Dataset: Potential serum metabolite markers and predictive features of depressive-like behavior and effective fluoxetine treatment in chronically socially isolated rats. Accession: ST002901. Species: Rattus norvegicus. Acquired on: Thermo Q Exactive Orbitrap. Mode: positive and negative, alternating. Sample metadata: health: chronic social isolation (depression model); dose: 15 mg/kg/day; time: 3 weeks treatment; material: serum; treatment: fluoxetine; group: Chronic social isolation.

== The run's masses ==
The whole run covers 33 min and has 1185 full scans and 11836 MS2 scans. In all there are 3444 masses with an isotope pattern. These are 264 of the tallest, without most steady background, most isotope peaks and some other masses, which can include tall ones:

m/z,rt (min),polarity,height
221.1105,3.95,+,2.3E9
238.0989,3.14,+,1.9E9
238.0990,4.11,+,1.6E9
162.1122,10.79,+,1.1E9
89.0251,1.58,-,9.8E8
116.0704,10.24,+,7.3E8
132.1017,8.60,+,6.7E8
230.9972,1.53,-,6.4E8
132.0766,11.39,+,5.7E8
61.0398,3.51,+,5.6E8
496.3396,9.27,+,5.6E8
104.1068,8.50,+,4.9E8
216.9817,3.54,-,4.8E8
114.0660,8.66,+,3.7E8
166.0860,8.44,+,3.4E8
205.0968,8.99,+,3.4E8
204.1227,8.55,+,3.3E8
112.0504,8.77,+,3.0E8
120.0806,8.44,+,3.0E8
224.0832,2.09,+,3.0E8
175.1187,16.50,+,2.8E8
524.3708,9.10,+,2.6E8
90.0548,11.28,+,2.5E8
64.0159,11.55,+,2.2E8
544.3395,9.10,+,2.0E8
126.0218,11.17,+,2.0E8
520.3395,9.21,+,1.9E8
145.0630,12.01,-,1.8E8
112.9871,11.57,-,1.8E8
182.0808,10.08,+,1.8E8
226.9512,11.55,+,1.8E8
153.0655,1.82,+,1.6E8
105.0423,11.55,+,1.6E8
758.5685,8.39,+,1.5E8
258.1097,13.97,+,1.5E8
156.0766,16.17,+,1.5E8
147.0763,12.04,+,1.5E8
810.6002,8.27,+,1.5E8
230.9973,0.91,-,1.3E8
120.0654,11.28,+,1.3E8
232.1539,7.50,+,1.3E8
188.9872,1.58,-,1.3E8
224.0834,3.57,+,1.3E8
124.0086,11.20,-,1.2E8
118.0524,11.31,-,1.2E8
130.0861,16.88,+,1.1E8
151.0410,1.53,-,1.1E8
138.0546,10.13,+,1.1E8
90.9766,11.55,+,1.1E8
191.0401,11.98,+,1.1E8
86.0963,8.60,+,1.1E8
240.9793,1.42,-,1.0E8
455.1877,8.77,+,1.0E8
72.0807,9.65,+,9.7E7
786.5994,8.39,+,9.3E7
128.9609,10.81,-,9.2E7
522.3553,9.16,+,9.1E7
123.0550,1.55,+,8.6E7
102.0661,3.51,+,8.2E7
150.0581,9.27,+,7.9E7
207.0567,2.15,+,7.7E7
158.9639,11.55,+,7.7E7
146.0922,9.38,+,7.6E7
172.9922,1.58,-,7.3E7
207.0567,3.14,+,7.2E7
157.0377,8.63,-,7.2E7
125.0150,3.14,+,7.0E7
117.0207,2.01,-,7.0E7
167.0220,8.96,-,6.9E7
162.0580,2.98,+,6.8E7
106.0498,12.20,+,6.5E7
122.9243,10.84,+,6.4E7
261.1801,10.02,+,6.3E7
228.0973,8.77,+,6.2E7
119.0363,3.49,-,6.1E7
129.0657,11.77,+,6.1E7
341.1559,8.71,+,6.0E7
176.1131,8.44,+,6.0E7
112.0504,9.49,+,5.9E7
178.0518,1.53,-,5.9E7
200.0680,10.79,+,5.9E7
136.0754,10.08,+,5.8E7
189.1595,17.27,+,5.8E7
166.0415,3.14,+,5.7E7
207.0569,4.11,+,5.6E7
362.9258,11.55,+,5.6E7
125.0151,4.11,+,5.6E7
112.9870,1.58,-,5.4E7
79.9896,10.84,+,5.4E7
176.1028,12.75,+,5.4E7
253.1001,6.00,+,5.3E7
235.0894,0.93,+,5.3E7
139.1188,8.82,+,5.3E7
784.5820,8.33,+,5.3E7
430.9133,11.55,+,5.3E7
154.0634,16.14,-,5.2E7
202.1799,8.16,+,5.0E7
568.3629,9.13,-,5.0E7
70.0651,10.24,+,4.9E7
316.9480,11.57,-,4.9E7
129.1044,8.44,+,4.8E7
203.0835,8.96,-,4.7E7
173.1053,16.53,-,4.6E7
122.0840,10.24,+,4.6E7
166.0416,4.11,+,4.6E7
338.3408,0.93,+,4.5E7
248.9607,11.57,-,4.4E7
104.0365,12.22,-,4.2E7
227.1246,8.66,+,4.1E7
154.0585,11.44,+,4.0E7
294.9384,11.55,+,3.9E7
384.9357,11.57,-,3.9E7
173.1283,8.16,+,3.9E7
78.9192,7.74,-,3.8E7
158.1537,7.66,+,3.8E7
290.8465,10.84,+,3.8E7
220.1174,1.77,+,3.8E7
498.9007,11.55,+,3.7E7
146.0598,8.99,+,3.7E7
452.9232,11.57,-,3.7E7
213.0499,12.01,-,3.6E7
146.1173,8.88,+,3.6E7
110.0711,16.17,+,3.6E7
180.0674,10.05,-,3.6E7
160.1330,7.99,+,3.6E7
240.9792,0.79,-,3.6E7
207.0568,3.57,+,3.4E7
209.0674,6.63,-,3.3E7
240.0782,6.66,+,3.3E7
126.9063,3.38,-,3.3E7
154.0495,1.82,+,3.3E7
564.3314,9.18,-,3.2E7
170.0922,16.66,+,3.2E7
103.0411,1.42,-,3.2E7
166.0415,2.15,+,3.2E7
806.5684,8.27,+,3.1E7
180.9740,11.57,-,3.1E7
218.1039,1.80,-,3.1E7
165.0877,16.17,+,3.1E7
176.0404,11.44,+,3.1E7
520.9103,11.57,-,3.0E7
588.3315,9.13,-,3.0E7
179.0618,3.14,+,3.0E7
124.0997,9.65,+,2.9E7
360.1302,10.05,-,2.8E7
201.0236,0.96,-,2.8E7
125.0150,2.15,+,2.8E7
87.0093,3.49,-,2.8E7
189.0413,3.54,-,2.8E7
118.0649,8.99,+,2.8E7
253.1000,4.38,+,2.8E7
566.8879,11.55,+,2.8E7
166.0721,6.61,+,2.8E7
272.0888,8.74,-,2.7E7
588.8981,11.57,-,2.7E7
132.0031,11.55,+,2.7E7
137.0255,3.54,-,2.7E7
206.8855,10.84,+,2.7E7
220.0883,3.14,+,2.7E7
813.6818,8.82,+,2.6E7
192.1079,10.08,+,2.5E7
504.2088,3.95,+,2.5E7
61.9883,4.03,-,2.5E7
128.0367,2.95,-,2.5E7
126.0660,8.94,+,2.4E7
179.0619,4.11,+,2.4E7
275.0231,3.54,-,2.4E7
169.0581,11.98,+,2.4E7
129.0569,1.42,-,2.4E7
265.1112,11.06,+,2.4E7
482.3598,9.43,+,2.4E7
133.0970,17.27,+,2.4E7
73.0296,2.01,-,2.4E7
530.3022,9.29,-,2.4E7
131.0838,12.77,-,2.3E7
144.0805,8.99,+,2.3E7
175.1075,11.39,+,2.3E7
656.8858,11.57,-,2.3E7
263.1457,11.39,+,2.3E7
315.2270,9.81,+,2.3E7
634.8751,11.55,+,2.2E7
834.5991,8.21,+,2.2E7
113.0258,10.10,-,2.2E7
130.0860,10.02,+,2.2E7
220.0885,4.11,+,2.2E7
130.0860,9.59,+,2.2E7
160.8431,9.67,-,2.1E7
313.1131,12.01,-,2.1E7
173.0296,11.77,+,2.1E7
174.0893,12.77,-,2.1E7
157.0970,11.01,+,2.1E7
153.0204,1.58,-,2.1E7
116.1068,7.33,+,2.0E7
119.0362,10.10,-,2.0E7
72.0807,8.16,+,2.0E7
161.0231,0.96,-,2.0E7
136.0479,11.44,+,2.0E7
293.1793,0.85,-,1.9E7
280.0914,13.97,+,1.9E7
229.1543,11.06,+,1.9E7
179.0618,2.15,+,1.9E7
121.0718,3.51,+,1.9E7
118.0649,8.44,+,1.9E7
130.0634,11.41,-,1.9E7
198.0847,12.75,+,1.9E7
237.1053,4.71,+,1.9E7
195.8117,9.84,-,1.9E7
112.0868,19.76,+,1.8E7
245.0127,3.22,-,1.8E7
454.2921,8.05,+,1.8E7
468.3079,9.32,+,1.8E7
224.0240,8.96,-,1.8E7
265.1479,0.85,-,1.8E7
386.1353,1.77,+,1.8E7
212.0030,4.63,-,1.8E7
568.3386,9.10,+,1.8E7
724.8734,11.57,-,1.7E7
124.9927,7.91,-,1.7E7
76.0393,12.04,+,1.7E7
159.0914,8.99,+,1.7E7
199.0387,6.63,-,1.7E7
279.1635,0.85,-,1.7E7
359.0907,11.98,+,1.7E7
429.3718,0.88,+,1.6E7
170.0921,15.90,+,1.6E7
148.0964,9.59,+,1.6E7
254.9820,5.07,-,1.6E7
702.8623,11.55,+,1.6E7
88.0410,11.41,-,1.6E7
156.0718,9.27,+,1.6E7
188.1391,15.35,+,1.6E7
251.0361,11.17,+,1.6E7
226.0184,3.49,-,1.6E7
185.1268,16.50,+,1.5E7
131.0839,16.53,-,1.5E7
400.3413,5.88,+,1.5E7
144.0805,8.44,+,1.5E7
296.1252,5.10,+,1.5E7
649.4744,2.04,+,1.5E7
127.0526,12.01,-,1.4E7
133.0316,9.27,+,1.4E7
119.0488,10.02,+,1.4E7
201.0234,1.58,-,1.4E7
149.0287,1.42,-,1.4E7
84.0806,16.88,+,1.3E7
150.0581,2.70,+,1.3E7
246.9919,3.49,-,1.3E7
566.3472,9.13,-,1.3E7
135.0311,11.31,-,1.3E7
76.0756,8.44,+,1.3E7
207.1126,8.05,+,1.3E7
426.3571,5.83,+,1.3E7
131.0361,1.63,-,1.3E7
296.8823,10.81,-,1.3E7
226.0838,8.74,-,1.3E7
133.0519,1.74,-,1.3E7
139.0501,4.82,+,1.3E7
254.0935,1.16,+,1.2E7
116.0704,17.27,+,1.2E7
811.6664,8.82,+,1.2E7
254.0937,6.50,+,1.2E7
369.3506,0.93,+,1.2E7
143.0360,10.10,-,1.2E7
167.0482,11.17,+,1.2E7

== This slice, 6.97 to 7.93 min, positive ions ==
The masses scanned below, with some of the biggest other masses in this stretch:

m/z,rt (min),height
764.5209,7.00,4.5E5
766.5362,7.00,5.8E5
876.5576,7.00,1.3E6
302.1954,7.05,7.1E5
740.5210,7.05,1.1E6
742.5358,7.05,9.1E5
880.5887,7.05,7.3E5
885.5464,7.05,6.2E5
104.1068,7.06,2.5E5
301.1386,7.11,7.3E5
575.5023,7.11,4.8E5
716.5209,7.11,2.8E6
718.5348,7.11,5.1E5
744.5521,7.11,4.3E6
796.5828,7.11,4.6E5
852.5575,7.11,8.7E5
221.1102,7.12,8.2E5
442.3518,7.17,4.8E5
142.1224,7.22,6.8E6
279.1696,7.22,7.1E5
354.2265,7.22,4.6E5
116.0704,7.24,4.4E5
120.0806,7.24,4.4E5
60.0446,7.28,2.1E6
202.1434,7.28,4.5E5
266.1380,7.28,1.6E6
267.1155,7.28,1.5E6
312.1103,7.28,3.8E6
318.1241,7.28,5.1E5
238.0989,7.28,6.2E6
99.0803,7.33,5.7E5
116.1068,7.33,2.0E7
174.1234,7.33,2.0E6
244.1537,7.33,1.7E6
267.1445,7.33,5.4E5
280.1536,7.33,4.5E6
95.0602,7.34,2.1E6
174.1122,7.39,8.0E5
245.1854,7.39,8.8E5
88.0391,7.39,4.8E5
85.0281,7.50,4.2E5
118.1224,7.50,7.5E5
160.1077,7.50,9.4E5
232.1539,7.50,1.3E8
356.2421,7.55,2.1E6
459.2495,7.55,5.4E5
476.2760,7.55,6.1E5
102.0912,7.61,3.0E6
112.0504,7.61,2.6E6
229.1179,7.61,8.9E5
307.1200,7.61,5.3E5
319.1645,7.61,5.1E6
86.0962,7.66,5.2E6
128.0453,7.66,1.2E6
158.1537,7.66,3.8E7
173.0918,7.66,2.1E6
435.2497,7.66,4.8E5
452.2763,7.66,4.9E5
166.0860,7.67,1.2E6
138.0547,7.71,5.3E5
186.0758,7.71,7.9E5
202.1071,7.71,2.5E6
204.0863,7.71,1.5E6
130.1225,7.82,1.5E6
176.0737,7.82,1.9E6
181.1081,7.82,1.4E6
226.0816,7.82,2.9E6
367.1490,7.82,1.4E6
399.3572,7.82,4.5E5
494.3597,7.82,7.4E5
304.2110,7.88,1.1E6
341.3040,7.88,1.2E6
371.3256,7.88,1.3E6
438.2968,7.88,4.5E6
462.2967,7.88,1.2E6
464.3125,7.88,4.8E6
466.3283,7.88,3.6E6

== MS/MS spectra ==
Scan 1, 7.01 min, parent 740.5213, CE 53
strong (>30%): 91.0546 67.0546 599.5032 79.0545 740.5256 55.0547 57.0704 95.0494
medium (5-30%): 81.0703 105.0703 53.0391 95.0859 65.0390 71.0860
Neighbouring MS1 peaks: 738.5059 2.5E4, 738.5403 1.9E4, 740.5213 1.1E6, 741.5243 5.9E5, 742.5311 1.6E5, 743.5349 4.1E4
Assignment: Lipid: PE 36:4 (C41H74NO8P, [M+H]+).
Peak assignments: 740.5256 = C41H75NO8P+ (precursor) | 105.0703 = C8H9+ | 95.0859 = C7H11+ | 95.0494 = C6H7O+ | 91.0546 = C7H7+ | 81.0703 = C6H9+ | 79.0545 = C6H7+ | 71.0860 = C5H11+ | 67.0546 = C5H7+ | 65.0390 = C5H5+ | 57.0704 = C4H9+ | 55.0547 = C4H7+ | 53.0391 = C4H5+

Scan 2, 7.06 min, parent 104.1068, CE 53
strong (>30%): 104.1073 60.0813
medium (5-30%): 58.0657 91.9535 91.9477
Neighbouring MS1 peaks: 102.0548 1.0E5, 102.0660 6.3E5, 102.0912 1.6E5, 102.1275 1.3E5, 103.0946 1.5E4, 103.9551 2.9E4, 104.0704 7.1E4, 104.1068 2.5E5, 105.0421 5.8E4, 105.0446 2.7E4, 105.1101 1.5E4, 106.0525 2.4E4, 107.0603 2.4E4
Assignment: Ion formula C5H14NO+; adduct and structure open. Confidence 1.00. Likely class: Organonitrogen compounds.
Peak assignments: 104.1073 = C5H14NO+ (precursor) | 60.0813 = C3H10N+ (C2H4O lost) | 58.0657 = C3H8N+ (C2H6O lost)

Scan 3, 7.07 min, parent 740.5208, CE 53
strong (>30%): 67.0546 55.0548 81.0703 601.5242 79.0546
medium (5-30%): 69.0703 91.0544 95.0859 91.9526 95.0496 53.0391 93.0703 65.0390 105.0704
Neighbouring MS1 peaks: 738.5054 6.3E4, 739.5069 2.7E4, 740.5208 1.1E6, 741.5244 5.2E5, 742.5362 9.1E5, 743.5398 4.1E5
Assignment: Ion formula probably C41H75NO8P+. Confidence 0.70.
Peak assignments: 105.0704 = C8H9+ | 95.0859 = C7H11+ | 95.0496 = C6H7O+ | 93.0703 = C7H9+ | 91.0544 = C7H7+ | 81.0703 = C6H9+ | 79.0546 = C6H7+ | 69.0703 = C5H9+ | 67.0546 = C5H7+ | 65.0390 = C5H5+ | 55.0548 = C4H7+ | 53.0391 = C4H5+

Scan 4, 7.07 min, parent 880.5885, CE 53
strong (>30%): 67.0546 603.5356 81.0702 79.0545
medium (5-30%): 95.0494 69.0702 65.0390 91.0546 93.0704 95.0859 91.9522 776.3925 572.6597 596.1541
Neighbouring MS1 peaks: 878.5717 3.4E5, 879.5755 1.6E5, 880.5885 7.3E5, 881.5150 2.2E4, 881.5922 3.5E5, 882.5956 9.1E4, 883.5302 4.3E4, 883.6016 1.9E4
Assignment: Lipid: PI 36:2 (C45H83O13P, [M+NH4]+).
Peak assignments: 603.5356 = C39H71O4+ | 95.0859 = C7H11+ | 95.0494 = C6H7O+ | 93.0704 = C7H9+ | 91.0546 = C7H7+ | 81.0702 = C6H9+ | 79.0545 = C6H7+ | 69.0702 = C5H9+ | 67.0546 = C5H7+ | 65.0390 = C5H5+

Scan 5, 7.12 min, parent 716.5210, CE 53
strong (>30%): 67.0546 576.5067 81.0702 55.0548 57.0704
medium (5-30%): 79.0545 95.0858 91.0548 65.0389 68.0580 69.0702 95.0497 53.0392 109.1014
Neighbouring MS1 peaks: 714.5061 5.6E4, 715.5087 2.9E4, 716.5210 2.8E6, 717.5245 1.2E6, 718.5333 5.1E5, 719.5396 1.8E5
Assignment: Ion formula probably C39H75NO8P+. Confidence 0.80.
Peak assignments: 109.1014 = C8H13+ | 95.0858 = C7H11+ | 95.0497 = C6H7O+ | 91.0548 = C7H7+ | 81.0702 = C6H9+ | 79.0545 = C6H7+ | 69.0702 = C5H9+ | 67.0546 = C5H7+ | 65.0389 = C5H5+ | 57.0704 = C4H9+ | 55.0548 = C4H7+ | 53.0392 = C4H5+

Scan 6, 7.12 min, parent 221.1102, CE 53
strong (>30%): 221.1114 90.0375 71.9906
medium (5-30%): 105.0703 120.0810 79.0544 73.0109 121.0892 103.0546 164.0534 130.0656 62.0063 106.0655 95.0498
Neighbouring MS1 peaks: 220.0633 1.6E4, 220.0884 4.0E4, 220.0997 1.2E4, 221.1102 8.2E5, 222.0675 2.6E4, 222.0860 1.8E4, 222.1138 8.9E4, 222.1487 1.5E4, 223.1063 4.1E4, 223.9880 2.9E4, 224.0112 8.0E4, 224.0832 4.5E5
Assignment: Level 2: Xylazine | C12H16N2S | [M+H]+ | Cc1cccc(C)c1NC1=NCCCS1.
Peak assignments: 221.1114 = C12H17N2S+ (precursor) | 164.0534 = C9H10NS+ (C3H7N lost) | 130.0656 = C9H8N+ (C3H9NS lost) | 121.0892 = C8H11N+• | 120.0810 = C8H10N+ (*Nc1c(C)cccc1C) | 106.0655 = C7H8N+ (C5H9NS lost) | 105.0703 = C8H9+ (*c1c(C)cccc1C) | 103.0546 = C8H7+ (C4H10N2S lost) | 90.0375 = C3H8NS+ (C9H9N lost) | 79.0544 = C6H7+ (C6H10N2S lost) | 73.0109 = C3H5S+ (C9H12N2 lost) | 71.9906 = C2H2NS+ (C10H15N lost) | 62.0063 = CH4NS+ (C11H13N lost)

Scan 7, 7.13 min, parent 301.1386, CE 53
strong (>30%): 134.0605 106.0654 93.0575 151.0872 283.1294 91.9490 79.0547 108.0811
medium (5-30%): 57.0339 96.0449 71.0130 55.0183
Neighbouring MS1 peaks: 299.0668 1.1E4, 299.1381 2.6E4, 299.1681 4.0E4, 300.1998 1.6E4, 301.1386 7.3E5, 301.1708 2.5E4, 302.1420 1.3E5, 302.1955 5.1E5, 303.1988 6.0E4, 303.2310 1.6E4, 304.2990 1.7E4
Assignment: Likely formula C13H20N2O6 ([M+H]+, ion C13H21N2O6+). Confidence 0.71.
Peak assignments: 283.1294 = C13H19N2O5+ (H2O lost) | 151.0872 = C8H11N2O+ (C5H10O5 lost) | 134.0605 = C8H8NO+ (C5H13NO5 lost) | 108.0811 = C7H10N+ (C6H11NO6 lost) | 106.0654 = C7H8N+ (C6H13NO6 lost) | 96.0449 = C5H6NO+ | 93.0575 = C6H7N+• | 79.0547 = C6H7+ | 71.0130 = C3H3O2+ | 57.0339 = C3H5O+ | 55.0183 = C3H3O+

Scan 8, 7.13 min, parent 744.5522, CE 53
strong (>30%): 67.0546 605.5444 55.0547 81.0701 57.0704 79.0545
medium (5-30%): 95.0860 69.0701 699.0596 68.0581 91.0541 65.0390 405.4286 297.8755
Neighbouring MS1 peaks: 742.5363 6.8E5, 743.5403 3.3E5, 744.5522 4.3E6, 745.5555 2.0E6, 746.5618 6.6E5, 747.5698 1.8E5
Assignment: [M+H]+ of C41H78NO8P. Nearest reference: PE 36:2; the fit is partial.
Peak assignments: 95.0860 = C7H11+ | 91.0541 = C7H7+ | 81.0701 = C6H9+ | 79.0545 = C6H7+ | 69.0701 = C5H9+ | 67.0546 = C5H7+ | 65.0390 = C5H5+ | 57.0704 = C4H9+ | 55.0547 = C4H7+

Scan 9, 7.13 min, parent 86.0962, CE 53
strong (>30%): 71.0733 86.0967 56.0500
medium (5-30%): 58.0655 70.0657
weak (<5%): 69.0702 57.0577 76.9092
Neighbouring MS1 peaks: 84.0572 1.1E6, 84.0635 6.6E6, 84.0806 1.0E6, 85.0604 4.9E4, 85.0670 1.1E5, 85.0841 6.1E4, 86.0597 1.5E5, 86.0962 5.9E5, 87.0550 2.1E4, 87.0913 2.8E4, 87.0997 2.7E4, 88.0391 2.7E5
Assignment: Ion formula C5H12N+; adduct and structure open. Confidence 1.00.
Peak assignments: 86.0967 = C5H12N+ (precursor) | 70.0657 = C4H8N+ (CH4 lost) | 58.0655 = C3H8N+ (C2H4 lost) | 56.0500 = C3H6N+ (C2H6 lost)

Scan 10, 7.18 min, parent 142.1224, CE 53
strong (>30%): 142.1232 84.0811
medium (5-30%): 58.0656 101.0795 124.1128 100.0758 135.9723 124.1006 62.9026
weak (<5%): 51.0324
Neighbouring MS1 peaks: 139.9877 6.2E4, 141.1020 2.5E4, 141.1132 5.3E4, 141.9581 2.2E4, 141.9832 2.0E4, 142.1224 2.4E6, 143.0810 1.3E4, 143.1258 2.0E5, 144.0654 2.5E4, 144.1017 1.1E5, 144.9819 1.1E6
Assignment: Ion formula C8H16NO+; adduct and structure open. Confidence 1.00.
Peak assignments: 142.1232 = C8H16NO+ (precursor) | 124.1128 = C8H14N+ (H2O lost) | 100.0758 = C5H10NO+ (C3H6 lost) | 84.0811 = C5H10N+ (C3H6O lost) | 58.0656 = C3H8N+ (C5H8O lost)

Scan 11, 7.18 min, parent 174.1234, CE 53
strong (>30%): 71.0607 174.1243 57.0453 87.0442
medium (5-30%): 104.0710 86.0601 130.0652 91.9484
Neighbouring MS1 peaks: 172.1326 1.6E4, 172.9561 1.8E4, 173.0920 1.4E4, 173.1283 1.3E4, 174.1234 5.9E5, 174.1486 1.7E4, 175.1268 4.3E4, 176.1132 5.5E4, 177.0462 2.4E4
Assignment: Likely formula C7H15N3O2 ([M+H]+, ion C7H16N3O2+). Confidence 0.97.
Peak assignments: 174.1243 = C7H16N3O2+ (precursor) | 104.0710 = C4H10NO2+ (C3H6N2 lost) | 87.0442 = C4H7O2+ (C3H9N3 lost) | 86.0601 = C4H8NO+ (C3H8N2O lost) | 71.0607 = C3H7N2+ (C4H9NO2 lost) | 57.0453 = C2H5N2+ (C5H11NO2 lost)
Ranked candidates for C7H15N3O2 [M+H]+: CN=C(NC)NCCCC(=O)O (in silico): 0.21 | something else: 0.79

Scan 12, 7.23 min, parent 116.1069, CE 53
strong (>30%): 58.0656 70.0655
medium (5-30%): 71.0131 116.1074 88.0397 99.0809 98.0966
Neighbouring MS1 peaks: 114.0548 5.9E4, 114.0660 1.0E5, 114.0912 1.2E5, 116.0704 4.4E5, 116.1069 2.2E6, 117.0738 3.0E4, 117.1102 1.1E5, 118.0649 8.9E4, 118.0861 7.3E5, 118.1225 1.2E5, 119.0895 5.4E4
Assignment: Ion formula C6H14NO+; adduct and structure open. Confidence 1.00.
Peak assignments: 116.1074 = C6H14NO+ (precursor) | 99.0809 = C6H11O+ (NH3 lost) | 98.0966 = C6H12N+ (H2O lost) | 70.0655 = C4H8N+ (C2H6O lost) | 58.0656 = C3H8N+ (C3H6O lost)

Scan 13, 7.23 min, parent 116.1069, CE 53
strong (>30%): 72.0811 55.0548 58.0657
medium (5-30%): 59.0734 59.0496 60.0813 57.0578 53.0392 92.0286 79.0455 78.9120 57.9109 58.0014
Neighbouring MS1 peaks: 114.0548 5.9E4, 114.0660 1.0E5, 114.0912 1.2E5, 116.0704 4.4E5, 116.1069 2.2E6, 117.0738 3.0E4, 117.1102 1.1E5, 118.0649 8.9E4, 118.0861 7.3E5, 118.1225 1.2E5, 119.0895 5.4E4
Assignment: Ion formula C6H14NO+; adduct and structure open. Confidence 1.00.
Peak assignments: 72.0811 = C4H10N+ (C2H4O lost) | 60.0813 = C3H10N+ (C3H4O lost) | 59.0496 = C3H7O+ (C3H7N lost) | 58.0657 = C3H8N+ (C3H6O lost) | 55.0548 = C4H7+ (C2H7NO lost) | 53.0392 = C4H5+

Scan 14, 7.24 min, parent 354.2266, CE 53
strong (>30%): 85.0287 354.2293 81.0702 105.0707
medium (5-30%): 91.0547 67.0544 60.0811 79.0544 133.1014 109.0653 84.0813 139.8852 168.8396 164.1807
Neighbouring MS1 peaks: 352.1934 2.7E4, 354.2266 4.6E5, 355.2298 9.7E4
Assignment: CAR 12:3;O, C19H31NO5, [M+H]+; acylcarnitine by its class-specific fragments.
Peak assignments: 354.2293 = C19H32NO5+ (precursor) | 133.1014 = C10H13+ | 109.0653 = C7H9O+ | 105.0707 = C8H9+ | 91.0547 = C7H7+ | 85.0287 = C4H5O2+ | 84.0813 = C5H10N+ | 81.0702 = C6H9+ | 79.0544 = C6H7+ | 67.0544 = C5H7+ | 60.0811 = C3H10N+

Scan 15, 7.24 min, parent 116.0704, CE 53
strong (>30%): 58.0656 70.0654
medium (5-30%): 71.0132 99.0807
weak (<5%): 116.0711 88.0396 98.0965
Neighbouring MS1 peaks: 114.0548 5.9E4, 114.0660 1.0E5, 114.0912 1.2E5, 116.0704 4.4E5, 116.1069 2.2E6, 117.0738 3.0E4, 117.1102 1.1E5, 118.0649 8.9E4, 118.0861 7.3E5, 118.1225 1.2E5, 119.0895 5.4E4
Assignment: Likely formula C5H9NO2 ([M+H]+, ion C5H10NO2+). Confidence 0.97.
Peak assignments: 116.0711 = C5H10NO2+ (precursor) | 88.0396 = C3H6NO2+ (C2H4 lost) | 71.0132 = C3H3O2+ (C2H7N lost) | 70.0654 = C4H8N+ (CH2O2 lost) | 58.0656 = C3H8N+ (C2H2O2 lost)

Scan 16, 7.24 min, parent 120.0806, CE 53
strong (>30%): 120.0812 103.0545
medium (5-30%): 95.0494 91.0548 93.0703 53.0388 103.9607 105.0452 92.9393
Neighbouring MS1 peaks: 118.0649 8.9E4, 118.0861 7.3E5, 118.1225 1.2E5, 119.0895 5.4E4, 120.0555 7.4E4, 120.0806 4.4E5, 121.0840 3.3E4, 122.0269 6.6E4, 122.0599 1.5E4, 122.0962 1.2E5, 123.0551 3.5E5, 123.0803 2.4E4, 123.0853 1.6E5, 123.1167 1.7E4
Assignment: Ion formula C8H10N+; adduct and structure open. May be an in-source fragment. Confidence 1.00.
Peak assignments: 120.0812 = C8H10N+ (precursor) | 103.0545 = C8H7+ (NH3 lost) | 93.0703 = C7H9+ (HCN lost) | 91.0548 = C7H7+ (CH3N lost) | 53.0388 = C4H5+ (C4H5N lost)

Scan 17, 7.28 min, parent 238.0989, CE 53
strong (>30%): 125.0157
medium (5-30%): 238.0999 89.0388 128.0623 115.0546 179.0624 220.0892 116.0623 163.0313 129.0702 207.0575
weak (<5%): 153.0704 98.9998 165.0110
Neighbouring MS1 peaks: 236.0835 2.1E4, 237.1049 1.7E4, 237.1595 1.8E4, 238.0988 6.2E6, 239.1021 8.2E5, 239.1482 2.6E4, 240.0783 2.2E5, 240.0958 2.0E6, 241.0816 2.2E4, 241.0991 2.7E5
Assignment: [M+H]+ of Ketamine (C13H16ClNO); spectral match. CNC1(c2ccccc2Cl)CCCCC1=O.
Peak assignments: 238.0999 = C13H17ClNO+ (precursor) | 165.0110 = C9H6ClO+ (C4H11N lost) | 163.0313 = C10H8Cl+ (C3H9NO lost) | 129.0702 = C10H9+ (C3H8ClNO lost) | 128.0623 = C10H8+• | 125.0157 = C7H6Cl+ chlorobenzyl | 115.0546 = C9H7+ (C4H10ClNO lost) | 98.9998 = C5H4Cl+ (C8H13NO lost) | 89.0388 = C7H5+ (C6H12ClNO lost)

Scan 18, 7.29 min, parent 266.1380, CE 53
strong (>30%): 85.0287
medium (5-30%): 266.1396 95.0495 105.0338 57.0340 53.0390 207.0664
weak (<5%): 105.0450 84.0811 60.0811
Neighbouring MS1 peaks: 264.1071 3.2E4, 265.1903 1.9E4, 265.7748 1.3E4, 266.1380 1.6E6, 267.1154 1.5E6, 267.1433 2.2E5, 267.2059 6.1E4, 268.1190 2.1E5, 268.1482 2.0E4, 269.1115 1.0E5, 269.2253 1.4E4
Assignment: Ion formula C14H20NO4+; adduct and structure open. Confidence 1.00.
Peak assignments: 266.1396 = C14H20NO4+ (precursor) | 207.0664 = C11H11O4+ (C3H9N lost) | 105.0338 = C7H5O+ (C7H15NO3 lost) | 95.0495 = C6H7O+ (C8H13NO3 lost) | 85.0287 = C4H5O2+ (C10H15NO2 lost) | 57.0340 = C3H5O+ | 53.0390 = C4H5+

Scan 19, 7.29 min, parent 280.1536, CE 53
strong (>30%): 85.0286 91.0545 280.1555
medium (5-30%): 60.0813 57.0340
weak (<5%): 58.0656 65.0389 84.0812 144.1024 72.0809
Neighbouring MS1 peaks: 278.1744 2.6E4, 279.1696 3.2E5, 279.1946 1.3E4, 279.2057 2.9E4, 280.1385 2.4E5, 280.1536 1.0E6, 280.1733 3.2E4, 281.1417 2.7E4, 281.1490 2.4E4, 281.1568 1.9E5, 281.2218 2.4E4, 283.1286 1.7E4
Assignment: Ion formula C15H22NO4+; adduct and structure open. Confidence 1.00.
Peak assignments: 280.1555 = C15H22NO4+ (precursor) | 91.0545 = C7H7+ (C8H15NO4 lost) | 85.0286 = C4H5O2+ (C11H17NO2 lost) | 60.0813 = C3H10N+ | 57.0340 = C3H5O+

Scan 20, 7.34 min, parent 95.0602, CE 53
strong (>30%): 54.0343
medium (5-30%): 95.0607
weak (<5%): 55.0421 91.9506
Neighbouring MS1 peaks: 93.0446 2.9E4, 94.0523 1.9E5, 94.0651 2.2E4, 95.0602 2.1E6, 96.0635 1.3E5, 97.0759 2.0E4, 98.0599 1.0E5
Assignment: Ion formula C5H7N2+; adduct and structure open. Confidence 1.00.
Peak assignments: 95.0607 = C5H7N2+ (precursor) | 54.0343 = C3H4N+ (C2H3N lost)

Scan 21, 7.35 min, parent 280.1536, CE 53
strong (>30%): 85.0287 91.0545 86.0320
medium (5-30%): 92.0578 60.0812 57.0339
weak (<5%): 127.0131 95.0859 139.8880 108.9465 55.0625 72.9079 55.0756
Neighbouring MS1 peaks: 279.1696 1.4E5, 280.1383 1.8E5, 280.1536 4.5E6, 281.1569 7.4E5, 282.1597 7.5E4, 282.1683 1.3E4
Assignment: Ion formula C15H22NO4+; adduct and structure open. Confidence 1.00.
Peak assignments: 95.0859 = C7H11+ (C8H11NO4 lost) | 91.0545 = C7H7+ (C8H15NO4 lost) | 85.0287 = C4H5O2+ (C11H17NO2 lost) | 60.0812 = C3H10N+ | 57.0339 = C3H5O+

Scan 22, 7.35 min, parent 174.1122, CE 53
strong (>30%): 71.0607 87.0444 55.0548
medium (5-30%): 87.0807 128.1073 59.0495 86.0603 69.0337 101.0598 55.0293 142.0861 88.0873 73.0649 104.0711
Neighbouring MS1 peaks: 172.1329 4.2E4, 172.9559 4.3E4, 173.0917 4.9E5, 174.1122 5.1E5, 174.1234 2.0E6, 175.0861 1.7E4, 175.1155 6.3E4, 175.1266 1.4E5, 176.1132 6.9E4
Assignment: Ion formula C8H16NO3+; adduct and structure open. Confidence 0.99. The spectrum may be mixed.
Peak assignments: 142.0861 = C7H12NO2+ (CH4O lost) | 128.1073 = C7H14NO+ (CH2O2 lost) | 104.0711 = C4H10NO2+ (C4H6O lost) | 101.0598 = C5H9O2+ (C3H7NO lost) | 87.0807 = C5H11O+ (C3H5NO2 lost) | 87.0444 = C4H7O2+ (C4H9NO lost) | 86.0603 = C4H8NO+ (C4H8O2 lost) | 69.0337 = C4H5O+ (C4H11NO2 lost) | 59.0495 = C3H7O+ (C5H9NO2 lost) | 55.0548 = C4H7+ (C4H9NO3 lost)

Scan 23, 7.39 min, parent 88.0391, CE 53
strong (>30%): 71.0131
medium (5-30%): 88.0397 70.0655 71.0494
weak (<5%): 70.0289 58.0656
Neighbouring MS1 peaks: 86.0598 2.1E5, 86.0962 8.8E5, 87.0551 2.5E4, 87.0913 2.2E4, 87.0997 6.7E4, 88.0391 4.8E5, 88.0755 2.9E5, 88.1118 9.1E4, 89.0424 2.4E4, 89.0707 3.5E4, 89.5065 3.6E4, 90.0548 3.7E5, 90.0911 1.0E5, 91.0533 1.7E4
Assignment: Ion formula C3H6NO2+; adduct and structure open. Confidence 1.00.
Peak assignments: 88.0397 = C3H6NO2+ (precursor) | 71.0131 = C3H3O2+ (NH3 lost)

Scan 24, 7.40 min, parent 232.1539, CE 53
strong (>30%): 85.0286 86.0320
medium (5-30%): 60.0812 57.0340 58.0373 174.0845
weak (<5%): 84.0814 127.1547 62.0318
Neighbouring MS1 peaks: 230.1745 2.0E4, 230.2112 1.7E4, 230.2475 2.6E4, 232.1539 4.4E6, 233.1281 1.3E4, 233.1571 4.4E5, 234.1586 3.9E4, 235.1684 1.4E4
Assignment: C11H21NO4, seen as [M+H]+: CAR 4:0.
Peak assignments: 85.0286 = C4H5O2+ (C7H17NO2 lost) | 84.0814 = C5H10N+ (C6H12O4 lost) | 60.0812 = C3H10N+ (C8H12O4 lost) | 57.0340 = C3H5O+ (C8H17NO3 lost)

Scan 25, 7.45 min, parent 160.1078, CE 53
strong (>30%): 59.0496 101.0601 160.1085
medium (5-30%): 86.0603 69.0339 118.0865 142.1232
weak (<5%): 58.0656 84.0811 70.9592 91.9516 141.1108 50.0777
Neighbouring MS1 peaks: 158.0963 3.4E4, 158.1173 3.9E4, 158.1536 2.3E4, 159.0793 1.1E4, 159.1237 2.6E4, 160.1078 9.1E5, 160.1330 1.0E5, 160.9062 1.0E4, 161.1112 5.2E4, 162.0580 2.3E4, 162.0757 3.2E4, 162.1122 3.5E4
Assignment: Likely formula C6H13N3O2 ([M+H]+, ion C6H14N3O2+). Confidence 0.99. Likely class: Carboxylic acids and derivatives.
Peak assignments: 160.1085 = C6H14N3O2+ (precursor) | 118.0865 = C5H12NO2+ (CH2N2 lost) | 101.0601 = C5H9O2+ (CH5N3 lost) | 86.0603 = C4H8NO+ (C2H6N2O lost) | 69.0339 = C4H5O+ (C2H9N3O lost) | 59.0496 = C3H7O+ (C3H7N3O lost)
Ranked candidates for C6H13N3O2 [M+H]+: Guanidinobutyric acid methyl ester, COC(=O)CCCNC(=N)N: 0.49 | something else: 0.51

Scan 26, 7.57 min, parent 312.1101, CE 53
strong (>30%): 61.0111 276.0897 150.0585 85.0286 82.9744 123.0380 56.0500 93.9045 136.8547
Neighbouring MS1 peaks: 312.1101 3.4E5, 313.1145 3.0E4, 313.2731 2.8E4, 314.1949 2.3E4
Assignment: Likely formula C11H21NO7S ([M+H]+, ion C11H22NO7S+). A better scan would help confirm this. Confidence 0.90.
Peak assignments: 150.0585 = C5H12NO2S+ (C6H10O5 lost) | 85.0286 = C4H5O2+ | 61.0111 = C2H5S+ | 56.0500 = C3H6N+

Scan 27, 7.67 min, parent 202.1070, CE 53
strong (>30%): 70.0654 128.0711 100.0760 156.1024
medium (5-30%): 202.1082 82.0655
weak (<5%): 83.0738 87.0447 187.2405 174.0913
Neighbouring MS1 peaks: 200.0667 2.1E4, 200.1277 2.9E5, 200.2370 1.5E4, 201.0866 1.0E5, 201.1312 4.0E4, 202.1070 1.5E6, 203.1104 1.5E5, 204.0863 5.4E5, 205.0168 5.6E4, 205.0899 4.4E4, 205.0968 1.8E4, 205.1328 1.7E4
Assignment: Ion formula C9H16NO4+; adduct and structure open. Confidence 1.00.
Peak assignments: 202.1082 = C9H16NO4+ (precursor) | 156.1024 = C8H14NO2+ (CH2O2 lost) | 128.0711 = C6H10NO2+ (C3H6O2 lost) | 100.0760 = C5H10NO+ (C4H6O3 lost) | 82.0655 = C5H8N+ (C4H8O4 lost) | 70.0654 = C4H8N+ (C5H8O4 lost)

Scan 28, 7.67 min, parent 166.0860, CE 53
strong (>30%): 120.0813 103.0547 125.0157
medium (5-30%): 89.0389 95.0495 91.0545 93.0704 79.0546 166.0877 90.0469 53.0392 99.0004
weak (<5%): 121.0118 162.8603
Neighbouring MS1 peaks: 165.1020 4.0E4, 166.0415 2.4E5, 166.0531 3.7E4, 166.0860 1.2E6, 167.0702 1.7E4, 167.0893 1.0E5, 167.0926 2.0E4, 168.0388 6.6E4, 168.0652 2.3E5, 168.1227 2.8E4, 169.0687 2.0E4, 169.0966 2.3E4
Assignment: Ion formula C9H12NO2+; adduct and structure open. May be an in-source fragment. Confidence 1.00.
Peak assignments: 166.0877 = C9H12NO2+ (precursor) | 120.0813 = C8H10N+ (CH2O2 lost) | 103.0547 = C8H7+ (CH5NO2 lost) | 95.0495 = C6H7O+ (C3H5NO lost) | 93.0704 = C7H9+ (C2H3NO2 lost) | 91.0545 = C7H7+ (C2H5NO2 lost) | 89.0389 = C7H5+ (C2H7NO2 lost) | 79.0546 = C6H7+ (C3H5NO2 lost) | 53.0392 = C4H5+ (C5H7NO2 lost)

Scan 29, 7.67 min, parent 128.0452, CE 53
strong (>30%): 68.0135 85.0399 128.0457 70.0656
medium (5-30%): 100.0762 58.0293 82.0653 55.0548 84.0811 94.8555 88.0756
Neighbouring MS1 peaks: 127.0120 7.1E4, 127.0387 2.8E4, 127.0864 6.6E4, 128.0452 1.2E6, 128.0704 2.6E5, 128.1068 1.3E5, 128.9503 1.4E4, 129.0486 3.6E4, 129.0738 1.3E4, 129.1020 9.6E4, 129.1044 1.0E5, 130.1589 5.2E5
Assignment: Likely formula C4H5N3O2 ([M+H]+, ion C4H6N3O2+). Confidence 0.98.
Peak assignments: 128.0457 = C4H6N3O2+ (precursor) | 85.0399 = C3H5N2O+ (HNCO lost) | 68.0135 = C3H2NO+ (CH4N2O lost) | 58.0293 = C2H4NO+ (C2H2N2O lost)
Ranked candidates for C4H5N3O2 [M+H]+: 6-amino-1H-pyrimidine-2,4-dione, Nc1cc(=O)[nH]c(=O)[nH]1: 0.45 | 1,5-dihydro-1,3,5-triazepine-2,4-dione, O=C1NC=CNC(=O)N1: 0.12 | 1,2-dihydro-1,2,4-triazepine-3,5-dione, O=C1C=CNNC(=O)N1: 0.08 | 6-methylidene-1,3,5-triazinane-2,4-dione, C=C1NC(=O)NC(=O)N1: 0.06 | something else: 0.29

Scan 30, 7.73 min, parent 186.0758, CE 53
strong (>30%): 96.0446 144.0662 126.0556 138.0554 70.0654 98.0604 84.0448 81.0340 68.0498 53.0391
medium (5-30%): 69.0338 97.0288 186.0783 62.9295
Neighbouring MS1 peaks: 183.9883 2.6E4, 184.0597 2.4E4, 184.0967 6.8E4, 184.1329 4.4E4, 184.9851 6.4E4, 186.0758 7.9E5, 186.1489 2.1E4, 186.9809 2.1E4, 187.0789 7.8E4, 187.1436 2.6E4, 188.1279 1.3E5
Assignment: Ion formula C8H12NO4+; adduct and structure open. Confidence 1.00.
Peak assignments: 186.0783 = C8H12NO4+ (precursor) | 144.0662 = C6H10NO3+ (C2H2O lost) | 138.0554 = C7H8NO2+ (CH4O2 lost) | 126.0556 = C6H8NO2+ (C2H4O2 lost) | 98.0604 = C5H8NO+ (C3H4O3 lost) | 97.0288 = C5H5O2+ (C3H7NO2 lost) | 96.0446 = C5H6NO+ (C3H6O3 lost) | 84.0448 = C4H6NO+ (C4H6O3 lost) | 81.0340 = C5H5O+ (C3H7NO3 lost) | 70.0654 = C4H8N+ (C4H4O4 lost) | 69.0338 = C4H5O+ (C4H7NO3 lost) | 68.0498 = C4H6N+ (C4H6O4 lost) | 53.0391 = C4H5+ (C4H7NO4 lost)

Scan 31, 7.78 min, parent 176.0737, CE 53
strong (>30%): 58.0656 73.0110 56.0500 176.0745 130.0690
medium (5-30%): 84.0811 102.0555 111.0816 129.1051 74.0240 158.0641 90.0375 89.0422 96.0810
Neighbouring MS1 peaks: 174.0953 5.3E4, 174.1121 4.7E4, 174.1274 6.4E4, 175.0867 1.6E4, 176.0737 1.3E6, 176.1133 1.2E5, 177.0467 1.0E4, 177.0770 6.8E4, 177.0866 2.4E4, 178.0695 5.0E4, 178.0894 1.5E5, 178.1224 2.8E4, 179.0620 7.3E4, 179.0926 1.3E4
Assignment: Ion formula C7H14NO2S+; adduct and structure open. Confidence 1.00. Likely class: Carboxylic acids and derivatives.
Peak assignments: 176.0745 = C7H14NO2S+ (precursor) | 158.0641 = C7H12NOS+ (H2O lost) | 130.0690 = C6H12NS+ (CH2O2 lost) | 111.0816 = C7H11O+ (H3NOS lost) | 102.0555 = C4H8NO2+ (C3H6S lost) | 96.0810 = C6H10N+ (CH4O2S lost) | 90.0375 = C3H8NS+ (C4H6O2 lost) | 89.0422 = C4H9S+ (C3H5NO2 lost) | 84.0811 = C5H10N+ (C2H4O2S lost) | 74.0240 = C2H4NO2+ (C5H10S lost) | 73.0110 = C3H5S+ (C4H9NO2 lost) | 58.0656 = C3H8N+ (C4H6O2S lost) | 56.0500 = C3H6N+ (C4H8O2S lost)

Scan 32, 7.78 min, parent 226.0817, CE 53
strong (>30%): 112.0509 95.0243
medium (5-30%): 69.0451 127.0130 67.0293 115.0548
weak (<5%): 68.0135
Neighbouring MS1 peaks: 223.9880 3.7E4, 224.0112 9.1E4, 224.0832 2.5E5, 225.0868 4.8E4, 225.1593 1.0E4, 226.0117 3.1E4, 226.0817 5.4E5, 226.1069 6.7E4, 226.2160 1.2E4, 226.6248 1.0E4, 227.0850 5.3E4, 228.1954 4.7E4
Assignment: Ion formula C9H12N3O4+; adduct and structure open. Confidence 1.00.
Peak assignments: 112.0509 = C4H6N3O+ (C5H6O3 lost) | 95.0243 = C4H3N2O+ (C5H9NO3 lost) | 69.0451 = C3H5N2+ (C6H7NO4 lost) | 67.0293 = C3H3N2+ (C6H9NO4 lost)

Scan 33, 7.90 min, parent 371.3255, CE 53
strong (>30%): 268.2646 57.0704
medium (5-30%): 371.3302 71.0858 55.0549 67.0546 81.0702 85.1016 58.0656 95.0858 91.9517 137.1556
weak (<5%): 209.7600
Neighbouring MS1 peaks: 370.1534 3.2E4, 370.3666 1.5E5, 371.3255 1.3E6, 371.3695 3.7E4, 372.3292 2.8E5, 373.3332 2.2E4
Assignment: [M]+, C21H43N2O3, CCCCCCCCCCCCCC(=O)NCCC[N+](C)(C)CC(=O)O, Myristamidopropyl betaine [level 2] The spectrum does not place double bonds or branches.
Peak assignments: 371.3302 = C21H43N2O3+ (precursor) | 268.2646 = C17H34NO+ (C4H9NO2 lost) | 95.0858 = C7H11+ | 85.1016 = C6H13+ | 81.0702 = C6H9+ | 71.0858 = C5H11+ | 67.0546 = C5H7+ | 57.0704 = C4H9+

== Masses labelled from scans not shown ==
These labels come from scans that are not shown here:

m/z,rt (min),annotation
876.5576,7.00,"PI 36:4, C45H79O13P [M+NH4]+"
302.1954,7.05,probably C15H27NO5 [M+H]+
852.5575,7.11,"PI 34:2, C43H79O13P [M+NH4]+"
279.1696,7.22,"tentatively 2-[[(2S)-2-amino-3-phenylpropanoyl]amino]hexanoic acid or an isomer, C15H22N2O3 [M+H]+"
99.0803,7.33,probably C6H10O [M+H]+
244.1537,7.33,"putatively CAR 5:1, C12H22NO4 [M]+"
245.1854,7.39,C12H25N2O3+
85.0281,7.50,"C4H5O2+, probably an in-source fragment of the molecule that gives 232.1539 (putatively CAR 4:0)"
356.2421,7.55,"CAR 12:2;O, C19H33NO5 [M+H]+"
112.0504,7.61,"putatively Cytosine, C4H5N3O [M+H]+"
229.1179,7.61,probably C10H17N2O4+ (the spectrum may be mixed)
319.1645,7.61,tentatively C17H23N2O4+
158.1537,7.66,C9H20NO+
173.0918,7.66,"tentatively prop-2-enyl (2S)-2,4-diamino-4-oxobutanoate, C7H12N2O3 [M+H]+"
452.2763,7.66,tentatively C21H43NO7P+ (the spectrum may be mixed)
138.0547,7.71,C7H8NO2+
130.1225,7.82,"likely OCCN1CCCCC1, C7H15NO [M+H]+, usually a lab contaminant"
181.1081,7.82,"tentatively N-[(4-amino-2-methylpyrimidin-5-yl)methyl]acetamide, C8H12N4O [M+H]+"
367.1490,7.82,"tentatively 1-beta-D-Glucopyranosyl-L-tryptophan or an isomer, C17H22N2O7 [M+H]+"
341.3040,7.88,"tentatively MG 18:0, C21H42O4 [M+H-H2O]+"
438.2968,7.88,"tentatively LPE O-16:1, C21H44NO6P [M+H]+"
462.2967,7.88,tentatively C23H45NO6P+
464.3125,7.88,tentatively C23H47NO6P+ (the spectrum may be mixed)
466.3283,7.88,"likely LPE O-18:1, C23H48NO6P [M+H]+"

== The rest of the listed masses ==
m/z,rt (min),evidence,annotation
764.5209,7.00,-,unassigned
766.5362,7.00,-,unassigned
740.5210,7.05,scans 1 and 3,"PE 36:4, C41H74NO8P [M+H]+"
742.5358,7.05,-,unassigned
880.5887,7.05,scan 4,"PI 36:2, C45H83O13P [M+NH4]+"
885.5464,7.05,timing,probably [M+Na]+ of the molecule that gives 880.5887 (PI 36:2)
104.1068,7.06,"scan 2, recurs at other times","C5H14NO+ (perhaps background, or a peak's tail)"
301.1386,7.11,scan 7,probably C13H20N2O6 [M+H]+
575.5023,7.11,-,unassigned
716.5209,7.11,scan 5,tentatively C39H75NO8P+
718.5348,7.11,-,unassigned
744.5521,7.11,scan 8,"tentatively PE 36:2 or an isomer, C41H78NO8P [M+H]+"
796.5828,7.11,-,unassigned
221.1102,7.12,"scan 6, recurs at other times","putatively Xylazine, C12H16N2S [M+H]+ (perhaps background, or a peak's tail)"
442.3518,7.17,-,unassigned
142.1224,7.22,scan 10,C8H16NO+
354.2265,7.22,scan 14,"CAR 12:3;O, C19H31NO5 [M+H]+"
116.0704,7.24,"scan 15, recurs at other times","probably C5H9NO2 [M+H]+ (perhaps background, or a peak's tail)"
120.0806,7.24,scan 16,C8H10N+
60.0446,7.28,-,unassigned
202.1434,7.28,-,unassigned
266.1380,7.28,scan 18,C14H20NO4+
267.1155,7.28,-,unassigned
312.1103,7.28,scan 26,probably C11H21NO7S [M+H]+
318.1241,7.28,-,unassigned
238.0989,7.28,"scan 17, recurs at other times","putatively Ketamine, C13H16ClNO [M+H]+ (perhaps background, or a peak's tail)"
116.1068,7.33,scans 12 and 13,C6H14NO+
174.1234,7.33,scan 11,probably C7H15N3O2 [M+H]+
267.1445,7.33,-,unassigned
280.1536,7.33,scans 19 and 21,C15H22NO4+
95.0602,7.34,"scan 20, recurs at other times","C5H7N2+ (perhaps background, or a peak's tail)"
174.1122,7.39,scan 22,C8H16NO3+ (the spectrum may be mixed)
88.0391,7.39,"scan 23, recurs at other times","C3H6NO2+ (perhaps background, or a peak's tail)"
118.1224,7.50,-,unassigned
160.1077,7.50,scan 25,probably C6H13N3O2 [M+H]+
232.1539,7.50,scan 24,"putatively CAR 4:0, C11H21NO4 [M+H]+"
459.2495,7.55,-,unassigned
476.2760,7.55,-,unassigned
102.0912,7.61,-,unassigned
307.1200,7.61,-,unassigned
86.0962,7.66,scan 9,C5H12N+
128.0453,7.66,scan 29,probably C4H5N3O2 [M+H]+
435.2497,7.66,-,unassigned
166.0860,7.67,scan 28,C9H12NO2+
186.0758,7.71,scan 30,C8H12NO4+
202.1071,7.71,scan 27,C9H16NO4+
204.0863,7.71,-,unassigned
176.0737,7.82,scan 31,C7H14NO2S+
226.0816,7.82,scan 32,C9H12N3O4+
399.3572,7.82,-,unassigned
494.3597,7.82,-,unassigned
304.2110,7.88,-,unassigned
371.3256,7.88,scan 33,"putatively Myristamidopropyl betaine or an isomer, C21H43N2O3 [M]+, usually a lab contaminant"

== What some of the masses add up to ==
- At 7.05 min, 2 masses probably come from one molecule, PI 36:2 (C45H83O13P): 880.5887 [M+NH4]+ and 885.5464 [M+Na]+.
- At 7.50 min, 2 masses probably come from one molecule, putatively CAR 4:0 (C11H21NO4): 232.1539 [M+H]+ and 85.0281 fragment.